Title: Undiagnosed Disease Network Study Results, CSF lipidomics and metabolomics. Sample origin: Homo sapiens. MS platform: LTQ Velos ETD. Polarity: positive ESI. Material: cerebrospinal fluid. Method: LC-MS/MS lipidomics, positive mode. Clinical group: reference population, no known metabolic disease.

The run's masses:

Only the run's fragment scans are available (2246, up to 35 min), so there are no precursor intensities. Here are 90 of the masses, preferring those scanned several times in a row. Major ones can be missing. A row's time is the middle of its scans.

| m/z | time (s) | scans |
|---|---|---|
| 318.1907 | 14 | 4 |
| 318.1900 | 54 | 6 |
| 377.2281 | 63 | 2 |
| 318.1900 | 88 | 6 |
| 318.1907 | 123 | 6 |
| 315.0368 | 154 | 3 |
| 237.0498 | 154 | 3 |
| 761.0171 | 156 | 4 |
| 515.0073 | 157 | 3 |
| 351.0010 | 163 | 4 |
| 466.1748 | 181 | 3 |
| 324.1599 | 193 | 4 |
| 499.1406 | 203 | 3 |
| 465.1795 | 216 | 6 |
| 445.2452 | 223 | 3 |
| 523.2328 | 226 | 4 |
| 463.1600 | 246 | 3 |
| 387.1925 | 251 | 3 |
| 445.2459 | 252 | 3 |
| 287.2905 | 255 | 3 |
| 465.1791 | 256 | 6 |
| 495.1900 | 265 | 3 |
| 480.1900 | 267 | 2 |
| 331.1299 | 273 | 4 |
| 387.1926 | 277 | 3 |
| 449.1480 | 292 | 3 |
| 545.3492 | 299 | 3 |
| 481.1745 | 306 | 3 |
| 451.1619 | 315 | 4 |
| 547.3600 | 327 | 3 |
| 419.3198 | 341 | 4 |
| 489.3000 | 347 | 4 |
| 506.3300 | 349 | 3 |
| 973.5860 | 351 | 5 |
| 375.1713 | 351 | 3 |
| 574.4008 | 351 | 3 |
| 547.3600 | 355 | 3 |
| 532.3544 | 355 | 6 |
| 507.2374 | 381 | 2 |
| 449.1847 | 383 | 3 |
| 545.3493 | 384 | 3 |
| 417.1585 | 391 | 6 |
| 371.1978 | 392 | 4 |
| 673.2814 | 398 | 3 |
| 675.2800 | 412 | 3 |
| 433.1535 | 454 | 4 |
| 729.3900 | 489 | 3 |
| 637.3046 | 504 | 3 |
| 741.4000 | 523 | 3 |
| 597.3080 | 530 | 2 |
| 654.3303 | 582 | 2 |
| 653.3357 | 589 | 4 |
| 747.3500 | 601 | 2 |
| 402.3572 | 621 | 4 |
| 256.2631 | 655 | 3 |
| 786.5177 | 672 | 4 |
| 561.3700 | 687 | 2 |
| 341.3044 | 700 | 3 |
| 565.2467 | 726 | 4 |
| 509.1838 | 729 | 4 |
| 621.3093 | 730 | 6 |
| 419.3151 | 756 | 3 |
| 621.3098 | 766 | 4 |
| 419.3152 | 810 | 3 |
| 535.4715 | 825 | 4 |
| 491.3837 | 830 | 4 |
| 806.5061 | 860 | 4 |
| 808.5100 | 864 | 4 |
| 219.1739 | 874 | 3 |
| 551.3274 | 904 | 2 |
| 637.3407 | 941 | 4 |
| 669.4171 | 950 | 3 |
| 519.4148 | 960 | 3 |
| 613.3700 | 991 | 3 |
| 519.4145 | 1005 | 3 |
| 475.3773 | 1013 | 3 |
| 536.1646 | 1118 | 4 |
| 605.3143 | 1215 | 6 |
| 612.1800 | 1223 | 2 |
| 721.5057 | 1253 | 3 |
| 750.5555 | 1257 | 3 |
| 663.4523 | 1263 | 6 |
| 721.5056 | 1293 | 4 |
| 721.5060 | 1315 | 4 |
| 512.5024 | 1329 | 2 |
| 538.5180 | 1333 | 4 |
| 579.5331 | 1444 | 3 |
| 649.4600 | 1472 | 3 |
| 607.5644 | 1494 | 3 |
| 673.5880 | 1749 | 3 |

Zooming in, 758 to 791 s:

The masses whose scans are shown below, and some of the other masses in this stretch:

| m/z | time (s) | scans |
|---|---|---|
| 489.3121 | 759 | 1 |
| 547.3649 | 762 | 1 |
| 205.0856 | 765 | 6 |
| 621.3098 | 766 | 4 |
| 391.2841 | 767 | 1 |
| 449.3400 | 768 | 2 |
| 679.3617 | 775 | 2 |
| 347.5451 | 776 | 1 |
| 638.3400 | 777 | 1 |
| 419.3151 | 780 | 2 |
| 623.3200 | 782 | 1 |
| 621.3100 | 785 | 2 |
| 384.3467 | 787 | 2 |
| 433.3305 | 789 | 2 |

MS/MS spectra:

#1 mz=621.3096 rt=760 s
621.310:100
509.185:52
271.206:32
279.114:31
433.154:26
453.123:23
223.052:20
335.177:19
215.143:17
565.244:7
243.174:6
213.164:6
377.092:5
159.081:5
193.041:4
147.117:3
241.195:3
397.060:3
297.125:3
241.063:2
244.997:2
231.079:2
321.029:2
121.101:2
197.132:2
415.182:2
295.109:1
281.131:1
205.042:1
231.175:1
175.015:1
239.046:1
C33H51O7P2+; most likely C33H50O7P2 as [M+H]+. No structure assigned. Estimated probability 0.96. Likely class: Benzene and substituted derivatives.
Assigned peaks:
- 147.117 C11H15+
- 159.081 C11H11O+
- 213.164 C16H21+
- 215.143 C15H19O+
- 223.052 C11H12O3P+
- 231.079 C10H16O4P+
- 241.063 C11H14O4P+
- 241.195 C18H25+
- 243.174 C17H23O+
- 244.997 C5H11O7P2+
- 271.206 C19H27O+
- 297.125 C15H22O4P+
- 377.092 C15H23O7P2+
- 397.060 C17H19O7P2+
- 433.154 C19H31O7P2+
- 453.123 C21H27O7P2+
- 509.185 C25H35O7P2+
- 621.310 C33H51O7P2+ (precursor)

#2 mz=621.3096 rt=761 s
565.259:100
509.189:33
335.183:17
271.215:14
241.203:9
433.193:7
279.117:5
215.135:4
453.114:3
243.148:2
Ion formula C33H51O7P2+; adduct and structure open. A better scan would help confirm this.

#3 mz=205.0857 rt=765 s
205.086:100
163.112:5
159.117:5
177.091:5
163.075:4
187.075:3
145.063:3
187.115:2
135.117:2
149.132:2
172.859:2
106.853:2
Tentative composition C12H13O3+.

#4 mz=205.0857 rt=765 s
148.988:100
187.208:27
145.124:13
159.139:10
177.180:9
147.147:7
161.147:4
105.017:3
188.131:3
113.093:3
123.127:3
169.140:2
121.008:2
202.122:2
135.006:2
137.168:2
Tentative composition C12H13O3+. A better scan would help confirm this. Some main peaks are unassigned, so the spectrum may be mixed.

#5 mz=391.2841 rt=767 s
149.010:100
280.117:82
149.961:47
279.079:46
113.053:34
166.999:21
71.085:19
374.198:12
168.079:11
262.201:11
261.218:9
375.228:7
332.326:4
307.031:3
Ion formula C24H39O4+; adduct and structure open. A better scan would help confirm this. Some main peaks are unassigned, so the spectrum may be mixed.

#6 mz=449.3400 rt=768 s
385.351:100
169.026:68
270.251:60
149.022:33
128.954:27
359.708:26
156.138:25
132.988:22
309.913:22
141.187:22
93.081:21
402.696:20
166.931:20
Tentative composition C26H45N2O4+. A better scan would help confirm this.

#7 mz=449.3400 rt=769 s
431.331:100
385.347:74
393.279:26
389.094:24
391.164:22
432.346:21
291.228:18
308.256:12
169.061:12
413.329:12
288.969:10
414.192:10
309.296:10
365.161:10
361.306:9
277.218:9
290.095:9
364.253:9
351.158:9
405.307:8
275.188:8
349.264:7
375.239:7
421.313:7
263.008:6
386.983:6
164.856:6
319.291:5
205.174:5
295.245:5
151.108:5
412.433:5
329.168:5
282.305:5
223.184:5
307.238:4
Tentative composition C26H45N2O4+. A better scan would help confirm this.

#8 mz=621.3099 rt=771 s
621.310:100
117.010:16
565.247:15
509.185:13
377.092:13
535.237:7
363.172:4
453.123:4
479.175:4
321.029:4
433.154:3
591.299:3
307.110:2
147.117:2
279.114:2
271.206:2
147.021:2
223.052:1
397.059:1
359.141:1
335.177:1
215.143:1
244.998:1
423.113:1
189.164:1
C33H51O7P2+; most likely C33H50O7P2 as [M+H]+. No structure assigned. A better scan would help confirm this. Estimated probability 0.88.
Assigned peaks:
- 147.021 C5H8O3P+
- 147.117 C11H15+
- 215.143 C15H19O+
- 223.052 C11H12O3P+
- 244.998 C5H11O7P2+
- 271.206 C19H27O+
- 321.029 C11H15O7P2+
- 377.092 C15H23O7P2+
- 397.059 C17H19O7P2+
- 433.154 C19H31O7P2+
- 453.123 C21H27O7P2+
- 479.175 C24H33O6P2+
- 509.185 C25H35O7P2+
- 535.237 C28H41O6P2+ (C5H10O lost)
- 565.247 C29H43O7P2+ (C4H8 lost)
- 591.299 C32H49O6P2+ (CH2O lost)
- 621.310 C33H51O7P2+ (precursor)
Possible structures for C33H50O7P2 [M+H]+ (probability):
- CC(C)(C)c1ccc(OP2OCC3(CO2)COP(=O)(Oc2ccc(C(C)(C)C)cc2C(C)(C)C)OC3)c(C(C)(C)C)c1, p=0.29
- CC(C)(C)c1ccc(OP2(=O)OCC3(CO2)COP(=O)(c2ccc(C(C)(C)C)cc2C(C)(C)C)OC3)c(C(C)(C)C)c1 (in silico), p=0.03
- something else, p=0.68

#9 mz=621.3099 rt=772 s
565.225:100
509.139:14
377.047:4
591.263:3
Ion formula C33H51O7P2+; adduct and structure open. A better scan would help confirm this. Some main peaks are unassigned, so the spectrum may be mixed.

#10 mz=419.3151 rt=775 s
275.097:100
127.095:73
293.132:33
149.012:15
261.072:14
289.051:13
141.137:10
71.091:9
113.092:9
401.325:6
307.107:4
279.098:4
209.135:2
Ion formula C26H43O4+; adduct and structure open. A better scan would help confirm this. Some main peaks are unassigned, so the spectrum may be mixed.

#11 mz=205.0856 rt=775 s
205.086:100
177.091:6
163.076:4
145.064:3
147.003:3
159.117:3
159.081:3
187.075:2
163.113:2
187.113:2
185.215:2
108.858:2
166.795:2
Tentative composition C12H13O3+. Estimated probability 0.80.
Assigned peaks:
- 145.064 C10H9O+ (C2H4O2 lost)
- 159.081 C11H11O+ (CH2O2 lost)
- 163.076 C10H11O2+ (C2H2O lost)
- 177.091 C11H13O2+ (CO lost)
- 187.075 C12H11O2+ (H2O lost)
- 205.086 C12H13O3+ (precursor)

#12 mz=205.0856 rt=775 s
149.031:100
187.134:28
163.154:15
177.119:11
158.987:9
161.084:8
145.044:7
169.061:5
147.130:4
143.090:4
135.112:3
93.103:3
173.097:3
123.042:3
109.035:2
Tentative composition C12H13O3+. A better scan would help confirm this. Some main peaks are unassigned, so the spectrum may be mixed.

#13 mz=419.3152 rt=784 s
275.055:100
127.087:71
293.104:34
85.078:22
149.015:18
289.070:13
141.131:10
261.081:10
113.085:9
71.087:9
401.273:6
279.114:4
Ion formula C26H43O4+; adduct and structure open. A better scan would help confirm this. Some main peaks are unassigned, so the spectrum may be mixed.

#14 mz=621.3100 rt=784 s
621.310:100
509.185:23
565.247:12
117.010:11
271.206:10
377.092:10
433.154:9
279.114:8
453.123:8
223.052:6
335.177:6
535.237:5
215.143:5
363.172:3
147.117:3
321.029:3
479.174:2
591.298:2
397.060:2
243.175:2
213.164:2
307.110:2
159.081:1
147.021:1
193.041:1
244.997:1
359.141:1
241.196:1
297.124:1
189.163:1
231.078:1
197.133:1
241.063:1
[M+H]+ of C33H50O7P2; best candidate, uncertain: CC(C)(C)c1ccc(OP2OCC3(CO2)COP(=O)(Oc2ccc(C(C)(C)C)cc2C(C)(C)C)OC3)c(C(C)(C)C)c1. Estimated probability 0.55.
Assigned peaks:
- 147.021 C5H8O3P+
- 147.117 C11H15+
- 159.081 C11H11O+
- 213.164 C16H21+
- 215.143 C15H19O+
- 223.052 C11H12O3P+
- 243.175 C17H23O+
- 244.997 C5H11O7P2+
- 271.206 C19H27O+
- 321.029 C11H15O7P2+
- 377.092 C15H23O7P2+
- 397.060 C17H19O7P2+
- 433.154 C19H31O7P2+
- 453.123 C21H27O7P2+
- 479.174 C24H33O6P2+
- 509.185 C25H35O7P2+
- 535.237 C28H41O6P2+ (C5H10O lost)
- 565.247 C29H43O7P2+ (C4H8 lost)
- 591.298 C32H49O6P2+ (CH2O lost)
- 621.310 C33H51O7P2+ (precursor)
Possible structures for C33H50O7P2 [M+H]+ (probability):
- CC(C)(C)c1ccc(OP2OCC3(CO2)COP(=O)(Oc2ccc(C(C)(C)C)cc2C(C)(C)C)OC3)c(C(C)(C)C)c1, p=0.55
- something else, p=0.45

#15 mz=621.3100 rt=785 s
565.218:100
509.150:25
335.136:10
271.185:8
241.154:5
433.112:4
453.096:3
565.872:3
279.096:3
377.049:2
Ion formula C33H51O7P2+; adduct and structure open. A better scan would help confirm this. Some main peaks are unassigned, so the spectrum may be mixed.

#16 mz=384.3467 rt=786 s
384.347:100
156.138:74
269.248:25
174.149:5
C23H46NO3+; most likely C23H45NO3 as [M+H]+. No structure assigned. Estimated probability 0.90.
Assigned peaks:
- 156.138 C9H18NO+
- 174.149 C9H20NO2+
- 269.248 C17H33O2+
- 384.347 C23H46NO3+ (precursor)

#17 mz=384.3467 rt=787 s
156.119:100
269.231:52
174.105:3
Ion formula C23H46NO3+; adduct and structure open. A better scan would help confirm this. Some main peaks are unassigned, so the spectrum may be mixed.

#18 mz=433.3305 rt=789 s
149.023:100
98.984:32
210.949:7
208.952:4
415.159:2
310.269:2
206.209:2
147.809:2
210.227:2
Tentative composition C27H45O4+. Estimated probability 0.58.
Assigned peaks:
- 149.023 C8H5O3+
Possible structures for C27H44O4 [M+H]+ (probability):
- 2-O-decyl 1-O-nonyl benzene-1,2-dicarboxylate, CCCCCCCCCCOC(=O)c1ccccc1C(=O)OCCCCCCCCC, p=0.16
- something else, p=0.84

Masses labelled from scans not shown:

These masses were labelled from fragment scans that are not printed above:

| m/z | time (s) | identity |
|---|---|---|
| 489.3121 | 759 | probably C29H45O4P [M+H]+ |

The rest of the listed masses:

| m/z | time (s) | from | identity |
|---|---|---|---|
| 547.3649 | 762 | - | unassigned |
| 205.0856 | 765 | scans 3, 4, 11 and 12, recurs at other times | tentatively C12H13O3+ (perhaps background, or a peak's tail) |
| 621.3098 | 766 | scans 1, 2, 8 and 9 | probably C33H50O7P2 [M+H]+ |
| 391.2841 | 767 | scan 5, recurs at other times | probably C24H39O4+ (the spectrum may be mixed) (perhaps background, or a peak's tail) |
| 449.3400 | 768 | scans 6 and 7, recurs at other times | tentatively C26H45N2O4+ (perhaps background, or a peak's tail) |
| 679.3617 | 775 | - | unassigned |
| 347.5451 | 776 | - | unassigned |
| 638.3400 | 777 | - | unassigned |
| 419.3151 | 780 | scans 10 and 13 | probably C26H43O4+ (the spectrum may be mixed) |
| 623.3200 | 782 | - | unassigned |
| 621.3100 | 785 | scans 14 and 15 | tentatively CC(C)(C)c1ccc(OP2OCC3(CO2)COP(=O)(Oc2ccc(C(C)(C)C)cc2C(C)(C)C)OC3)c(C(C)(C)C)c1, C33H50O7P2 [M+H]+, usually a lab contaminant |
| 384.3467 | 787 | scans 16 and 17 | probably C23H45NO3 [M+H]+ |
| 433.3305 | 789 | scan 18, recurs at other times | tentatively C27H45O4+ (perhaps background, or a peak's tail) |